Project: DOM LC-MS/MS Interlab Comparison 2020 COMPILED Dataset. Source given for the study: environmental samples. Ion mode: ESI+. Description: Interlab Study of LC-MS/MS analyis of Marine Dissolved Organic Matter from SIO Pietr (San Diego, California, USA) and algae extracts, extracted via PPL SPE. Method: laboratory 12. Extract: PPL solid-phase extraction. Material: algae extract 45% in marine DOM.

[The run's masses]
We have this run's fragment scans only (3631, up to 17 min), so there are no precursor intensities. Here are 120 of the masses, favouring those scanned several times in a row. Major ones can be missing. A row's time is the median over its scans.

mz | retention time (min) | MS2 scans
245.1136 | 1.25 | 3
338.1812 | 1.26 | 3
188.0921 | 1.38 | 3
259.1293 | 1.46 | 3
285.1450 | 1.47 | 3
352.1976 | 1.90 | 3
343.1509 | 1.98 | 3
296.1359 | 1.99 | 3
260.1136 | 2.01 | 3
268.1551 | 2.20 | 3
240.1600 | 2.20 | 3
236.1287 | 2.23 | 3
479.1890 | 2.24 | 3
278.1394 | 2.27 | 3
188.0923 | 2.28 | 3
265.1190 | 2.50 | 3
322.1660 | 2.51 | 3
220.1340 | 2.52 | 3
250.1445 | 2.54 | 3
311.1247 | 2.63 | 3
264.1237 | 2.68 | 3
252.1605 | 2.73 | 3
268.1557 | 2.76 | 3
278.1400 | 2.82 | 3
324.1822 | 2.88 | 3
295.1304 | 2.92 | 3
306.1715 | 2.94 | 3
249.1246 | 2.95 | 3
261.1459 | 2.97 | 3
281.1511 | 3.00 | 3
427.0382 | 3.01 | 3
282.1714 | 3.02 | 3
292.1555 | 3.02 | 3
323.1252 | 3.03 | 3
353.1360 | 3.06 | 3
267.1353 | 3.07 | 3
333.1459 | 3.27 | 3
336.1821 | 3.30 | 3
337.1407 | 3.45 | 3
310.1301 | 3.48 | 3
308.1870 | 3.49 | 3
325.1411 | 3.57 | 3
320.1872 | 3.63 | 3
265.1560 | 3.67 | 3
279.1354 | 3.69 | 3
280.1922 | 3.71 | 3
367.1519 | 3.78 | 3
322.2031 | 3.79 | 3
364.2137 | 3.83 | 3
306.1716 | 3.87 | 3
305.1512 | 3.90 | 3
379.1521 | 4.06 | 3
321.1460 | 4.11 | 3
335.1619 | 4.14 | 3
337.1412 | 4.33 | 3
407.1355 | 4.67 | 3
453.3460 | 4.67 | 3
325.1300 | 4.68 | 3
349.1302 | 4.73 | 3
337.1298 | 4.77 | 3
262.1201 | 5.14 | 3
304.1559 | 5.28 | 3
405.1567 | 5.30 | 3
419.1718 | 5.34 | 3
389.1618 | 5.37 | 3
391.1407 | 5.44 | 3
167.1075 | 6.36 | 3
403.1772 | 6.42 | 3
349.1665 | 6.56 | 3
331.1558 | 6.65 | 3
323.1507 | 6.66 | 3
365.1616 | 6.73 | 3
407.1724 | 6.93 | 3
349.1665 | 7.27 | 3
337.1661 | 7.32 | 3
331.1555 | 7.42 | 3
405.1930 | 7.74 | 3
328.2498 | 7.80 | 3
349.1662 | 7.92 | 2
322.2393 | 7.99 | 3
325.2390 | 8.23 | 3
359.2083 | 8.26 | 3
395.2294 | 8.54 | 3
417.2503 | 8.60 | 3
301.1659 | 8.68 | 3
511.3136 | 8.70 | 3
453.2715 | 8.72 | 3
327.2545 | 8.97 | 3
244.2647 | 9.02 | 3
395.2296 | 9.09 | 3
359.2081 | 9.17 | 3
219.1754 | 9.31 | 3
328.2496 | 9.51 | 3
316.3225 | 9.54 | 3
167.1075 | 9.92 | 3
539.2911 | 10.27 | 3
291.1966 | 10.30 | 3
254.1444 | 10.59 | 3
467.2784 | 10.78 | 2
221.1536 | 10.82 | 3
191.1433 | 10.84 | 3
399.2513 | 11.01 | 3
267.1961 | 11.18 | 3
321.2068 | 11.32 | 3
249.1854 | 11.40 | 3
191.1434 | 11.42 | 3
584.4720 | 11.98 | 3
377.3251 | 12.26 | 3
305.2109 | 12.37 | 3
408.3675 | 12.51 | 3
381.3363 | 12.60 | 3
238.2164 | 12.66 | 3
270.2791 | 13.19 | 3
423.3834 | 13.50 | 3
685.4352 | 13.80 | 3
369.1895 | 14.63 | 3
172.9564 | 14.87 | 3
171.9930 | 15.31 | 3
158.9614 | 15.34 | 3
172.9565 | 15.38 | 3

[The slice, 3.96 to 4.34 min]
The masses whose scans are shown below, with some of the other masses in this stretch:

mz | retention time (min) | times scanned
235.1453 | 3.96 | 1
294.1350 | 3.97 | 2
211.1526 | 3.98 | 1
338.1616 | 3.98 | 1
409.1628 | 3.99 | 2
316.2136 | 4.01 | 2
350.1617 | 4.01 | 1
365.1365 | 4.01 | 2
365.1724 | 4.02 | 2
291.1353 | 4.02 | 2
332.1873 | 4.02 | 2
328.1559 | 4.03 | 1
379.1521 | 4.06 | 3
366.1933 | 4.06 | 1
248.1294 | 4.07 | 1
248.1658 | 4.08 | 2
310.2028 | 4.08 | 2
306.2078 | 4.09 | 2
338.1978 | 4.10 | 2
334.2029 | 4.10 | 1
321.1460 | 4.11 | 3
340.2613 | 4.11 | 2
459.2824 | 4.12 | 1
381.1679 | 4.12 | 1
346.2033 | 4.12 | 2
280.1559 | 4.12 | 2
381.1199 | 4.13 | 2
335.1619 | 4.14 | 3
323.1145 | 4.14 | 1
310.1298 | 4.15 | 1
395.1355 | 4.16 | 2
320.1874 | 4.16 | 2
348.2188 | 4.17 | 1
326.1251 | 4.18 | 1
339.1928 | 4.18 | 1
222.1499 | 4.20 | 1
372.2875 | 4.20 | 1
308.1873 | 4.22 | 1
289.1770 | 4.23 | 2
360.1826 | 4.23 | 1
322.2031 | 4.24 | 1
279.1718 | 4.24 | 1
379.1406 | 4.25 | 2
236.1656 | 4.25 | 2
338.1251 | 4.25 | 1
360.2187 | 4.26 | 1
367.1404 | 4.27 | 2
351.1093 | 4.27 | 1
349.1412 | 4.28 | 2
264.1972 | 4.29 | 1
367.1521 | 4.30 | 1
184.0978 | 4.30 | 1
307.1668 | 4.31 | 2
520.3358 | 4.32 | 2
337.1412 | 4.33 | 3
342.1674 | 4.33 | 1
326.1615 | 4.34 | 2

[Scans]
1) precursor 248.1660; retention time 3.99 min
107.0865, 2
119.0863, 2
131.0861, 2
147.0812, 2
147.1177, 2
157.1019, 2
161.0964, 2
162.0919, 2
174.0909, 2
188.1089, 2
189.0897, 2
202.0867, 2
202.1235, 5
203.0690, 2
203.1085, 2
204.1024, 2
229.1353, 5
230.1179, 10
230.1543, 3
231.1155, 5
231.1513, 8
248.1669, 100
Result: Ion formula C15H22NO2+; adduct and structure open. (p = 0.93).
Assigned peaks:
- 107.0865: C8H11+
- 119.0863: C9H11+
- 131.0861: C10H11+
- 147.0812: C10H11O+
- 147.1177: C11H15+
- 157.1019: C12H13+ (C3H9NO2 lost)
- 161.0964: C11H13O+ (C4H9NO lost)
- 162.0919: C10H12NO+ (C5H10O lost)
- 188.1089: C12H14NO+ (C3H8O lost)
- 202.1235: C13H16NO+ (C2H6O lost)
- 203.1085: C13H15O2+ (C2H7N lost)
- 204.1024: C12H14NO2+ (C3H8 lost)
- 230.1543: C15H20NO+ (H2O lost)
- 248.1669: C15H22NO2+ (precursor)

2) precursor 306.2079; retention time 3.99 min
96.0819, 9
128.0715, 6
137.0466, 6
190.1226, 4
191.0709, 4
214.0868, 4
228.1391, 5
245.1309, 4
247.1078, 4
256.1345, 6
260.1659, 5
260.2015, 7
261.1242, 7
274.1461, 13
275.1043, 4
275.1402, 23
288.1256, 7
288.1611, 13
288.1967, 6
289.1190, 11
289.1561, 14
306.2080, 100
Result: Best ion formula, uncertain: C18H28NO3+.

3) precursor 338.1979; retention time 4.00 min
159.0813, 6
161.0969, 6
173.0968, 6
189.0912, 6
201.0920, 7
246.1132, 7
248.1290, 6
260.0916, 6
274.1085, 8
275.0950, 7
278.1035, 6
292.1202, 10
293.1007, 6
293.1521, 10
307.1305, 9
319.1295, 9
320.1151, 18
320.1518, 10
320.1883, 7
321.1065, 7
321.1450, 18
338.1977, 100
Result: Best ion formula, uncertain: C18H28NO5+. This scan alone may not settle the call.

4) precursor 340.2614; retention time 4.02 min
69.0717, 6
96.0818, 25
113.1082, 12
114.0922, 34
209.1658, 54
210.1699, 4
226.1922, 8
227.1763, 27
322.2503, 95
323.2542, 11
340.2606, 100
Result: [M+H]+ of C18H33N3O3, probably O=C1CCCCCNC(=O)CCCCCNC(=O)CCCCCN1. (p = 0.75).
Assigned peaks:
- 96.0818: C6H10N+
- 113.1082: C6H13N2+
- 114.0922: C6H12NO+
- 209.1658: C12H21N2O+
- 226.1922: C12H24N3O+
- 227.1763: C12H23N2O2+
- 322.2503: C18H32N3O2+ (H2O lost)
- 340.2606: C18H34N3O3+ (precursor)
Possible structures for C18H33N3O3 [M+H]+ (probability):
- O=C1CCCCCNC(=O)CCCCCNC(=O)CCCCCN1: 75%
- something else: 25%

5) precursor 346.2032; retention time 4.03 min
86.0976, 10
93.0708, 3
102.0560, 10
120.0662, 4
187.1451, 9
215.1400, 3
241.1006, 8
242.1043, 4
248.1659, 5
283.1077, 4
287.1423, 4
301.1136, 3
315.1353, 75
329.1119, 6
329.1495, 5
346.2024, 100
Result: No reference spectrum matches. Formula: undetermined. Low-mass fragments fit 120.0662 C4H10NO3+, 102.0560 C4H8NO2+, 86.0976 C5H12N+.

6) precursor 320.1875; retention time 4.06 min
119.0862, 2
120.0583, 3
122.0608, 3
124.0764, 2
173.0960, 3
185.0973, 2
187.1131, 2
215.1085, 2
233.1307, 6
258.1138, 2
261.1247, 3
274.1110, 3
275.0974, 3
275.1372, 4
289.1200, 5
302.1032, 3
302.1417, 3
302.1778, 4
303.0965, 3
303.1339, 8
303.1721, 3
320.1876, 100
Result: Best ion formula, uncertain: C18H26NO4+. This scan alone may not settle the call.

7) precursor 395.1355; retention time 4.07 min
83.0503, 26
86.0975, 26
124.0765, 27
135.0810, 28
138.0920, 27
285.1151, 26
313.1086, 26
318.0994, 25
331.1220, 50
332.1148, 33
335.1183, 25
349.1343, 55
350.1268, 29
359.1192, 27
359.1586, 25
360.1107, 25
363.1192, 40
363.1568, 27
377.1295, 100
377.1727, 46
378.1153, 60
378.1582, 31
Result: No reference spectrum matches. Formula: undetermined. Precursor loses HCl to 359.1586. Low-mass fragments fit 86.0975 C5H12N+, 83.0503 C5H7O+.

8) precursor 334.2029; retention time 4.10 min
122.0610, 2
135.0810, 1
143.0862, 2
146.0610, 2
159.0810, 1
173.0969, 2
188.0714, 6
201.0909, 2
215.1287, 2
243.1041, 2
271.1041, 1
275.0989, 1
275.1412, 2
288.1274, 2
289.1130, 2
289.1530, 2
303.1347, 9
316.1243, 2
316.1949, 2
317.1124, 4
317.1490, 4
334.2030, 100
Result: Best ion formula, uncertain: C19H28NO4+. This scan alone may not settle the call.

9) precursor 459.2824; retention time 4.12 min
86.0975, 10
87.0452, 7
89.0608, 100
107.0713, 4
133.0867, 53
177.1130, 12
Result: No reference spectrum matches. Formula: undetermined. Low-mass fragments fit 89.0608 C4H9O2+, 87.0452 C4H7O2+, 86.0975 C5H12N+.

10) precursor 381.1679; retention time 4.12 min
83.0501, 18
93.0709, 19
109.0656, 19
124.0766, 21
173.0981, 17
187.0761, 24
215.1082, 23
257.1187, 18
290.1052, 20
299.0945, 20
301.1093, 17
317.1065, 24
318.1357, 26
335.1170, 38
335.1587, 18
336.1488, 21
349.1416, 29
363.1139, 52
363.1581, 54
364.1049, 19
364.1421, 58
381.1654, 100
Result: Best ion formula, uncertain: C18H25N2O7+. This scan alone may not settle the call. (p = 0.88).
Assigned peaks:
- 83.0501: C5H7O+
- 93.0709: C7H9+
- 109.0656: C7H9O+
- 124.0766: C7H10NO+
- 173.0981: C12H13O+
- 187.0761: C12H11O2+
- 215.1082: C14H15O2+
- 257.1187: C16H17O3+
- 290.1052: C15H16NO5+ (C3H9NO2 lost)
- 299.0945: C17H15O5+
- 301.1093: C17H17O5+
- 318.1357: C17H20NO5+ (CH5NO2 lost)
- 349.1416: C17H21N2O6+ (CH4O lost)
- 363.1581: C18H23N2O6+ (H2O lost)
- 364.1421: C18H22NO7+ (NH3 lost)
- 381.1654: C18H25N2O7+ (precursor)

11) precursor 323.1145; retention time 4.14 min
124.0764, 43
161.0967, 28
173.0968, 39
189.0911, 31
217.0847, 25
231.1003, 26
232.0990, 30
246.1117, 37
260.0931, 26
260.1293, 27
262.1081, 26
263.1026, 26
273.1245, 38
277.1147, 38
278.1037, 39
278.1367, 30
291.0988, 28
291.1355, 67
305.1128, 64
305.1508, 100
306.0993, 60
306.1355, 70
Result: Best ion formula, uncertain: C16H19O7+. The call may need more than this one scan.

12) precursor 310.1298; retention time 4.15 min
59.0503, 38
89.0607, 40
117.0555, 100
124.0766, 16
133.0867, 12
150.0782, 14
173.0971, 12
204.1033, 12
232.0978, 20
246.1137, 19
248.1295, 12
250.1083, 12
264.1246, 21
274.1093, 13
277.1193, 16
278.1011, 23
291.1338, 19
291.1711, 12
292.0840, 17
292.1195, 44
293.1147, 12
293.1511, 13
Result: Likely formula C15H19NO6 ([M+H]+, ion C15H20NO6+). (p = 0.91).
Assigned peaks:
- 59.0503: C3H7O+
- 89.0607: C4H9O2+
- 117.0555: C5H9O3+
- 124.0766: C7H10NO+
- 173.0971: C12H13O+
- 204.1033: C12H14NO2+
- 232.0978: C13H14NO3+ (C2H6O3 lost)
- 246.1137: C14H16NO3+ (CH2O2 + H2O lost)
- 248.1295: C14H18NO3+ (CH2O3 lost)
- 250.1083: C13H16NO4+ (C2H4O2 lost)
- 264.1246: C14H18NO4+ (CH2O2 lost)
- 274.1093: C15H16NO4+ (2 H2O lost)
- 292.1195: C15H18NO5+ (H2O lost)

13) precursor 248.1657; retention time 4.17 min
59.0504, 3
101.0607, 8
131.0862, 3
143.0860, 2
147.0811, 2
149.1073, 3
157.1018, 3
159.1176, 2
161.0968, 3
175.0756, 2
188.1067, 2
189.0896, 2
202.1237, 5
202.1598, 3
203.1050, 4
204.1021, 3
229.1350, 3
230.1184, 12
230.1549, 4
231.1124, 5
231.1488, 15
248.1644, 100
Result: Ion formula C15H22NO2+; adduct and structure open. (p = 0.93).
Assigned peaks:
- 59.0504: C3H7O+
- 101.0607: C5H9O2+
- 131.0862: C10H11+
- 143.0860: C11H11+
- 147.0811: C10H11O+
- 157.1018: C12H13+ (C3H9NO2 lost)
- 159.1176: C12H15+ (C3H7NO2 lost)
- 161.0968: C11H13O+ (C4H9NO lost)
- 175.0756: C11H11O2+ (C4H11N lost)
- 202.1237: C13H16NO+ (C2H6O lost)
- 202.1598: C14H20N+ (CH2O2 lost)
- 204.1021: C12H14NO2+ (C3H8 lost)
- 230.1549: C15H20NO+ (H2O lost)
- 248.1644: C15H22NO2+ (precursor)

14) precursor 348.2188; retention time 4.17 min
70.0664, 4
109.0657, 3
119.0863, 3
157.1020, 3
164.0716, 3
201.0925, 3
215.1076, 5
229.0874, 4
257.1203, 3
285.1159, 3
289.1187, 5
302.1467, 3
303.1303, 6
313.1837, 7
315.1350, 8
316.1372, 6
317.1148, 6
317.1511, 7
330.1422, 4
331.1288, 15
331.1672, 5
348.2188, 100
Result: Best ion formula, uncertain: C20H30NO4+.

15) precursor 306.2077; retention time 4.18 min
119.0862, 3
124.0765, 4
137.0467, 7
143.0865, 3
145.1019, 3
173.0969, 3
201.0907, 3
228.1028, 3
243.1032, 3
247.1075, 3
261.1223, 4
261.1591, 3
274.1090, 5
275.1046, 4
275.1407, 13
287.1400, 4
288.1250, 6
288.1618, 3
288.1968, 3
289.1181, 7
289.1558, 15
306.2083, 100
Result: Ion formula C18H28NO3+; adduct and structure open. This scan alone may not settle the call.

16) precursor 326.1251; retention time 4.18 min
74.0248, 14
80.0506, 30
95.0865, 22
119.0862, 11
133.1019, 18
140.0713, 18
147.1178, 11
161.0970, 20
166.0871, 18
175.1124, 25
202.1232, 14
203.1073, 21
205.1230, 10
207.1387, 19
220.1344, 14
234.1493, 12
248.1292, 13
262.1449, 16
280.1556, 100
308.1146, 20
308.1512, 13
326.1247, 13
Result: Likely formula C15H19NO7 ([M+H]+, ion C15H20NO7+). (p = 0.75).
Assigned peaks:
- 74.0248: C2H4NO2+
- 80.0506: C5H6N+
- 95.0865: C7H11+
- 119.0862: C9H11+
- 140.0713: C7H10NO2+
- 147.1178: C11H15+
- 161.0970: C11H13O+
- 166.0871: C9H12NO2+
- 175.1124: C12H15O+
- 202.1232: C13H16NO+
- 203.1073: C13H15O2+
- 205.1230: C13H17O2+
- 207.1387: C13H19O2+
- 220.1344: C13H18NO2+
- 248.1292: C14H18NO3+ (CH2O4 lost)
- 308.1146: C15H18NO6+ (H2O lost)
- 326.1247: C15H20NO7+ (precursor)
Possible structures for C15H19NO7 [M+H]+ (probability):
- O=C(O)CCCC(NC(Cc1ccc(O)cc1)C(=O)O)C(=O)O: 12%
- something else: 88%

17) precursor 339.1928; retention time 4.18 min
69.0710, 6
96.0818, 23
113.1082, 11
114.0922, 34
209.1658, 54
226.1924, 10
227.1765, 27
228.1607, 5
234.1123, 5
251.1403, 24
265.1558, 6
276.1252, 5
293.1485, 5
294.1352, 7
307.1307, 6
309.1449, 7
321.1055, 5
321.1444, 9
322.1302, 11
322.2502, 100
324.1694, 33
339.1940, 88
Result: Best ion formula, uncertain: C17H27N2O5+. This scan alone may not settle the call. (p = 0.77).
Assigned peaks:
- 69.0710: C5H9+
- 96.0818: C6H10N+
- 113.1082: C6H13N2+
- 114.0922: C6H12NO+
- 209.1658: C12H21N2O+
- 227.1765: C12H23N2O2+
- 228.1607: C12H22NO3+
- 251.1403: C13H19N2O3+ (C4H8O2 lost)
- 265.1558: C14H21N2O3+ (C3H6O2 lost)
- 276.1252: C15H18NO4+
- 294.1352: C15H20NO5+ (C2H7N lost)
- 309.1449: C15H21N2O5+ (C2H6 lost)
- 324.1694: C16H24N2O5+•
- 339.1940: C17H27N2O5+ (precursor)

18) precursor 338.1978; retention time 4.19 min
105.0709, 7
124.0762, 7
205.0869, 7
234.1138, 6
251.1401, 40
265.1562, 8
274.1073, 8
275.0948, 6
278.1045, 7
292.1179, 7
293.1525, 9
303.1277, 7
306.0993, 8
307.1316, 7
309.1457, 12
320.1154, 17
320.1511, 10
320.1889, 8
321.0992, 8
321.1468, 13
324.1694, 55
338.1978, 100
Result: Best ion formula, uncertain: C18H28NO5+. This scan alone may not settle the call.

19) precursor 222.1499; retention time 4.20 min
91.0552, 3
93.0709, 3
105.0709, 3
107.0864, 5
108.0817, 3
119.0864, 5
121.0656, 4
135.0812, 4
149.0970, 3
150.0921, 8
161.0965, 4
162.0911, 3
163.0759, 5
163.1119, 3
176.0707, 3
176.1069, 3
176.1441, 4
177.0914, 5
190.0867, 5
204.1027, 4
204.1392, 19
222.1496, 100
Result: Ion formula C13H20NO2+; adduct and structure open. (p = 0.96).
Assigned peaks:
- 91.0552: C7H7+
- 93.0709: C7H9+
- 105.0709: C8H9+
- 107.0864: C8H11+
- 108.0817: C7H10N+
- 119.0864: C9H11+
- 121.0656: C8H9O+
- 149.0970: C10H13O+ (C3H7NO lost)
- 150.0921: C9H12NO+ (C4H8O lost)
- 161.0965: C11H13O+ (C2H7NO lost)
- 163.0759: C10H11O2+ (C3H9N lost)
- 163.1119: C11H15O+ (C2H5NO lost)
- 176.1441: C12H18N+ (CH2O2 lost)
- 177.0914: C11H13O2+ (C2H7N lost)
- 204.1392: C13H18NO+ (H2O lost)
- 222.1496: C13H20NO2+ (precursor)

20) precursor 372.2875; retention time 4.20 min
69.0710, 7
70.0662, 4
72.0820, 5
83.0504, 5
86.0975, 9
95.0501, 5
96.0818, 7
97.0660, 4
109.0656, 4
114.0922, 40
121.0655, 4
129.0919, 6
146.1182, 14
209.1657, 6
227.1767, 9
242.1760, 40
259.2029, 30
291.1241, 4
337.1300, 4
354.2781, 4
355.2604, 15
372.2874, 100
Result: Likely formula C19H37N3O4 ([M+H]+, ion C19H38N3O4+). (p = 0.96).
Assigned peaks:
- 69.0710: C5H9+
- 70.0662: C4H8N+
- 72.0820: C4H10N+
- 83.0504: C5H7O+
- 86.0975: C5H12N+
- 95.0501: C6H7O+
- 96.0818: C6H10N+
- 97.0660: C6H9O+
- 109.0656: C7H9O+
- 114.0922: C6H12NO+
- 121.0655: C8H9O+
- 129.0919: C7H13O2+
- 146.1182: C7H16NO2+
- 209.1657: C12H21N2O+
- 227.1767: C12H23N2O2+
- 242.1760: C13H24NO3+
- 259.2029: C13H27N2O3+
- 354.2781: C19H36N3O3+ (H2O lost)
- 355.2604: C19H35N2O4+ (NH3 lost)
- 372.2874: C19H38N3O4+ (precursor)

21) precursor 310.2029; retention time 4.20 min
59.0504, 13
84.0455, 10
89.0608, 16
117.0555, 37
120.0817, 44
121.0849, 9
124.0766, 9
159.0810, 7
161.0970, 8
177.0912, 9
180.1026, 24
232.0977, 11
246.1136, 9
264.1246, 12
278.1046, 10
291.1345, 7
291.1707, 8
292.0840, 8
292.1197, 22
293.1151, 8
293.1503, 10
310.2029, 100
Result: Likely formula C17H27NO4 ([M+H]+, ion C17H28NO4+). (p = 0.75).
Assigned peaks:
- 59.0504: C3H7O+
- 84.0455: C4H6NO+
- 117.0555: C5H9O3+
- 120.0817: C8H10N+
- 124.0766: C7H10NO+
- 159.0810: C11H11O+
- 161.0970: C11H13O+
- 177.0912: C11H13O2+
- 180.1026: C10H14NO2+
- 310.2029: C17H28NO4+ (precursor)

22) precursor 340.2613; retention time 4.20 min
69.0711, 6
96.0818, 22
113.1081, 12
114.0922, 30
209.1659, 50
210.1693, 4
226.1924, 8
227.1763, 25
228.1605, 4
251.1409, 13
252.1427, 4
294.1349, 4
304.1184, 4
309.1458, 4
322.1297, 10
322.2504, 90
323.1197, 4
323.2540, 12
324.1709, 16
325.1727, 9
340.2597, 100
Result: [M+H]+ of C18H33N3O3; best candidate, uncertain: O=C1CCCCCNC(=O)CCCCCNC(=O)CCCCCN1. (p = 0.65). Class: Lactams.
Assigned peaks:
- 69.0711: C5H9+
- 96.0818: C6H10N+
- 113.1081: C6H13N2+
- 114.0922: C6H12NO+
- 209.1659: C12H21N2O+
- 226.1924: C12H24N3O+
- 227.1763: C12H23N2O2+
- 228.1605: C12H22NO3+
- 322.2504: C18H32N3O2+ (H2O lost)
- 340.2597: C18H34N3O3+ (precursor)
Possible structures (probability):
- O=C1CCCCCNC(=O)CCCCCNC(=O)CCCCCN1 as [M+H]+: 65%
- 6-[6-(6-aminohexanoylamino)hexanoylamino]hexanoic acid, NCCCCCC(=O)NCCCCCC(=O)NCCCCCC(=O)O as [M+H-H2O]+: 3%
- something else: 32%

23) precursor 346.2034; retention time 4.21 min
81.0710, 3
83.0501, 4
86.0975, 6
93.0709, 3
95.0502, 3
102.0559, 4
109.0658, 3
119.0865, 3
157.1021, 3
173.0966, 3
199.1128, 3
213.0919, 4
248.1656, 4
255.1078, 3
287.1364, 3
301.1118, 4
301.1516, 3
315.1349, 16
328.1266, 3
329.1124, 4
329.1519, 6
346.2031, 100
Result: Best ion formula, uncertain: C20H28NO4+. (p = 0.61).
Assigned peaks:
- 81.0710: C6H9+
- 83.0501: C5H7O+
- 93.0709: C7H9+
- 95.0502: C6H7O+
- 109.0658: C7H9O+
- 119.0865: C9H11+
- 157.1021: C12H13+
- 173.0966: C12H13O+
- 199.1128: C14H15O+
- 213.0919: C14H13O2+
- 248.1656: C15H22NO2+ (C5H6O2 lost)
- 346.2031: C20H28NO4+ (precursor)

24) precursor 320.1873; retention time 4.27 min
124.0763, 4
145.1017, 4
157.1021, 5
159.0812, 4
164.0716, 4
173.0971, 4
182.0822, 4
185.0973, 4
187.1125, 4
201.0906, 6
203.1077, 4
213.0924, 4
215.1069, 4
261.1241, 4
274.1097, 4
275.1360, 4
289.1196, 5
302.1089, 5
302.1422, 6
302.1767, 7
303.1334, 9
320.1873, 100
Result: Best ion formula, uncertain: C18H26NO4+. (p = 0.84).
Assigned peaks:
- 124.0763: C7H10NO+
- 145.1017: C11H13+
- 157.1021: C12H13+
- 159.0812: C11H11O+
- 164.0716: C9H10NO2+
- 173.0971: C12H13O+
- 182.0822: C9H12NO3+
- 185.0973: C13H13O+
- 187.1125: C13H15O+
- 203.1077: C13H15O2+
- 215.1069: C14H15O2+
- 302.1767: C18H24NO3+ (H2O lost)
- 320.1873: C18H26NO4+ (precursor)

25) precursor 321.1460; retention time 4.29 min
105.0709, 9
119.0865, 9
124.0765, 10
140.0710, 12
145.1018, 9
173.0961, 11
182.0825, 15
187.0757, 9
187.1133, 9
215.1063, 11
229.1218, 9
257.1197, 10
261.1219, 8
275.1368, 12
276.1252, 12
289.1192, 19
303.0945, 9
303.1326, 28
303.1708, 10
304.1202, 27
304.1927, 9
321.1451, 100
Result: Ion formula C16H21N2O5+; adduct and structure open. This scan alone may not settle the call. (p = 0.95).
Assigned peaks:
- 105.0709: C8H9+
- 119.0865: C9H11+
- 124.0765: C7H10NO+
- 140.0710: C7H10NO2+
- 145.1018: C11H13+
- 173.0961: C12H13O+
- 182.0825: C9H12NO3+
- 187.0757: C12H11O2+
- 187.1133: C13H15O+
- 276.1252: C15H18NO4+ (CH3NO lost)
- 289.1192: C15H17N2O4+ (CH4O lost)
- 304.1202: C16H18NO5+ (NH3 lost)
- 321.1451: C16H21N2O5+ (precursor)

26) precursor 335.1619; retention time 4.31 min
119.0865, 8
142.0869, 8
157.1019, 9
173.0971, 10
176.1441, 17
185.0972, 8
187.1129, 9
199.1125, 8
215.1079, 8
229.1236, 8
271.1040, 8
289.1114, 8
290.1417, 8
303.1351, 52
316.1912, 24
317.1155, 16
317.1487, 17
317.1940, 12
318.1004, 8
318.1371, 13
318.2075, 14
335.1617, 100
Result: Best ion formula, uncertain: C17H23N2O5+. This scan alone may not settle the call. (p = 0.86).
Assigned peaks:
- 119.0865: C9H11+
- 142.0869: C7H12NO2+
- 157.1019: C12H13+
- 173.0971: C12H13O+
- 176.1441: C12H18N+
- 185.0972: C13H13O+
- 187.1129: C13H15O+
- 199.1125: C14H15O+
- 215.1079: C14H15O2+
- 229.1236: C15H17O2+
- 290.1417: C16H20NO4+ (CH3NO lost)
- 303.1351: C16H19N2O4+ (CH4O lost)
- 318.1371: C17H20NO5+ (NH3 lost)
- 335.1617: C17H23N2O5+ (precursor)

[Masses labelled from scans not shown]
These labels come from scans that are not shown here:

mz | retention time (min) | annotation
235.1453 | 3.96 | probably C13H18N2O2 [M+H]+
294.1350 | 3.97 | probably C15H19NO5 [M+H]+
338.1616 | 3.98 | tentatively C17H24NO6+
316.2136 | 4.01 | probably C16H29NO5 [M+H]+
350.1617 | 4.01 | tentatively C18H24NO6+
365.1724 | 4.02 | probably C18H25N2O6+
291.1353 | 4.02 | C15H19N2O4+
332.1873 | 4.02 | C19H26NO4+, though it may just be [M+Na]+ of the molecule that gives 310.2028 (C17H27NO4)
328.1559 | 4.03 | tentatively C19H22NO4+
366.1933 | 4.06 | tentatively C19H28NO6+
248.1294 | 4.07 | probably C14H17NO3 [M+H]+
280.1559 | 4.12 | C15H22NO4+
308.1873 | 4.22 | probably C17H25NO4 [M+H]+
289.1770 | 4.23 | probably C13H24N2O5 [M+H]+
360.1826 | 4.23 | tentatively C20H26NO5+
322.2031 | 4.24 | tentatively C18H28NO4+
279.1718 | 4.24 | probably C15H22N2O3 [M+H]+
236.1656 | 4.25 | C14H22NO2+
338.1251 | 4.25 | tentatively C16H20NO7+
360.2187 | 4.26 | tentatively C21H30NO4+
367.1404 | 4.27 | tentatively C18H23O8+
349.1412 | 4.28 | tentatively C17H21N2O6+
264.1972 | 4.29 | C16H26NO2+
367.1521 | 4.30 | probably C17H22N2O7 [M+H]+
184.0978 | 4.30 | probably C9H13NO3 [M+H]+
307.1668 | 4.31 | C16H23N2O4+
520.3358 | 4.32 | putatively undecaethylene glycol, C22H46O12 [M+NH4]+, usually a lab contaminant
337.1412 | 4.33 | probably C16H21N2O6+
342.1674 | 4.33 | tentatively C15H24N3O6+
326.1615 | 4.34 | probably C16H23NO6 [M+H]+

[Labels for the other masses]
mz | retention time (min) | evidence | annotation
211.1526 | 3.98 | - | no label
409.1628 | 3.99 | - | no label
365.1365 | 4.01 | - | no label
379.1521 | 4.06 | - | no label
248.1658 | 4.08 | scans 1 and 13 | C15H22NO2+
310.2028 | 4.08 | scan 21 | probably C17H27NO4 [M+H]+
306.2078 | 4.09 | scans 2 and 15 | tentatively C18H28NO3+
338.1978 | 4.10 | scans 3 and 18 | tentatively C18H28NO5+
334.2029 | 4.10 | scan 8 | tentatively C19H28NO4+
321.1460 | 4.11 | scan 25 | probably C16H21N2O5+
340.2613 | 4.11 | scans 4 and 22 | likely O=C1CCCCCNC(=O)CCCCCNC(=O)CCCCCN1, C18H33N3O3 [M+H]+, usually a lab contaminant
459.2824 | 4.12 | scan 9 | no label
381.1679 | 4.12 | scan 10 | tentatively C18H25N2O7+
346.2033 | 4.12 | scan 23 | tentatively C20H28NO4+
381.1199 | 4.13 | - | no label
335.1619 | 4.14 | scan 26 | tentatively C17H23N2O5+
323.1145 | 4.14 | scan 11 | tentatively C16H19O7+
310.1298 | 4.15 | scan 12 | probably C15H19NO6 [M+H]+
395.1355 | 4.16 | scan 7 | no label
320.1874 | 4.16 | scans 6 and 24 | tentatively C18H26NO4+
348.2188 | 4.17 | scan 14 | tentatively C20H30NO4+
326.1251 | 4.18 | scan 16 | probably C15H19NO7 [M+H]+
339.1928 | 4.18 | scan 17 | tentatively C17H27N2O5+
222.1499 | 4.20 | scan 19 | C13H20NO2+
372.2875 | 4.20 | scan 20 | probably C19H37N3O4 [M+H]+
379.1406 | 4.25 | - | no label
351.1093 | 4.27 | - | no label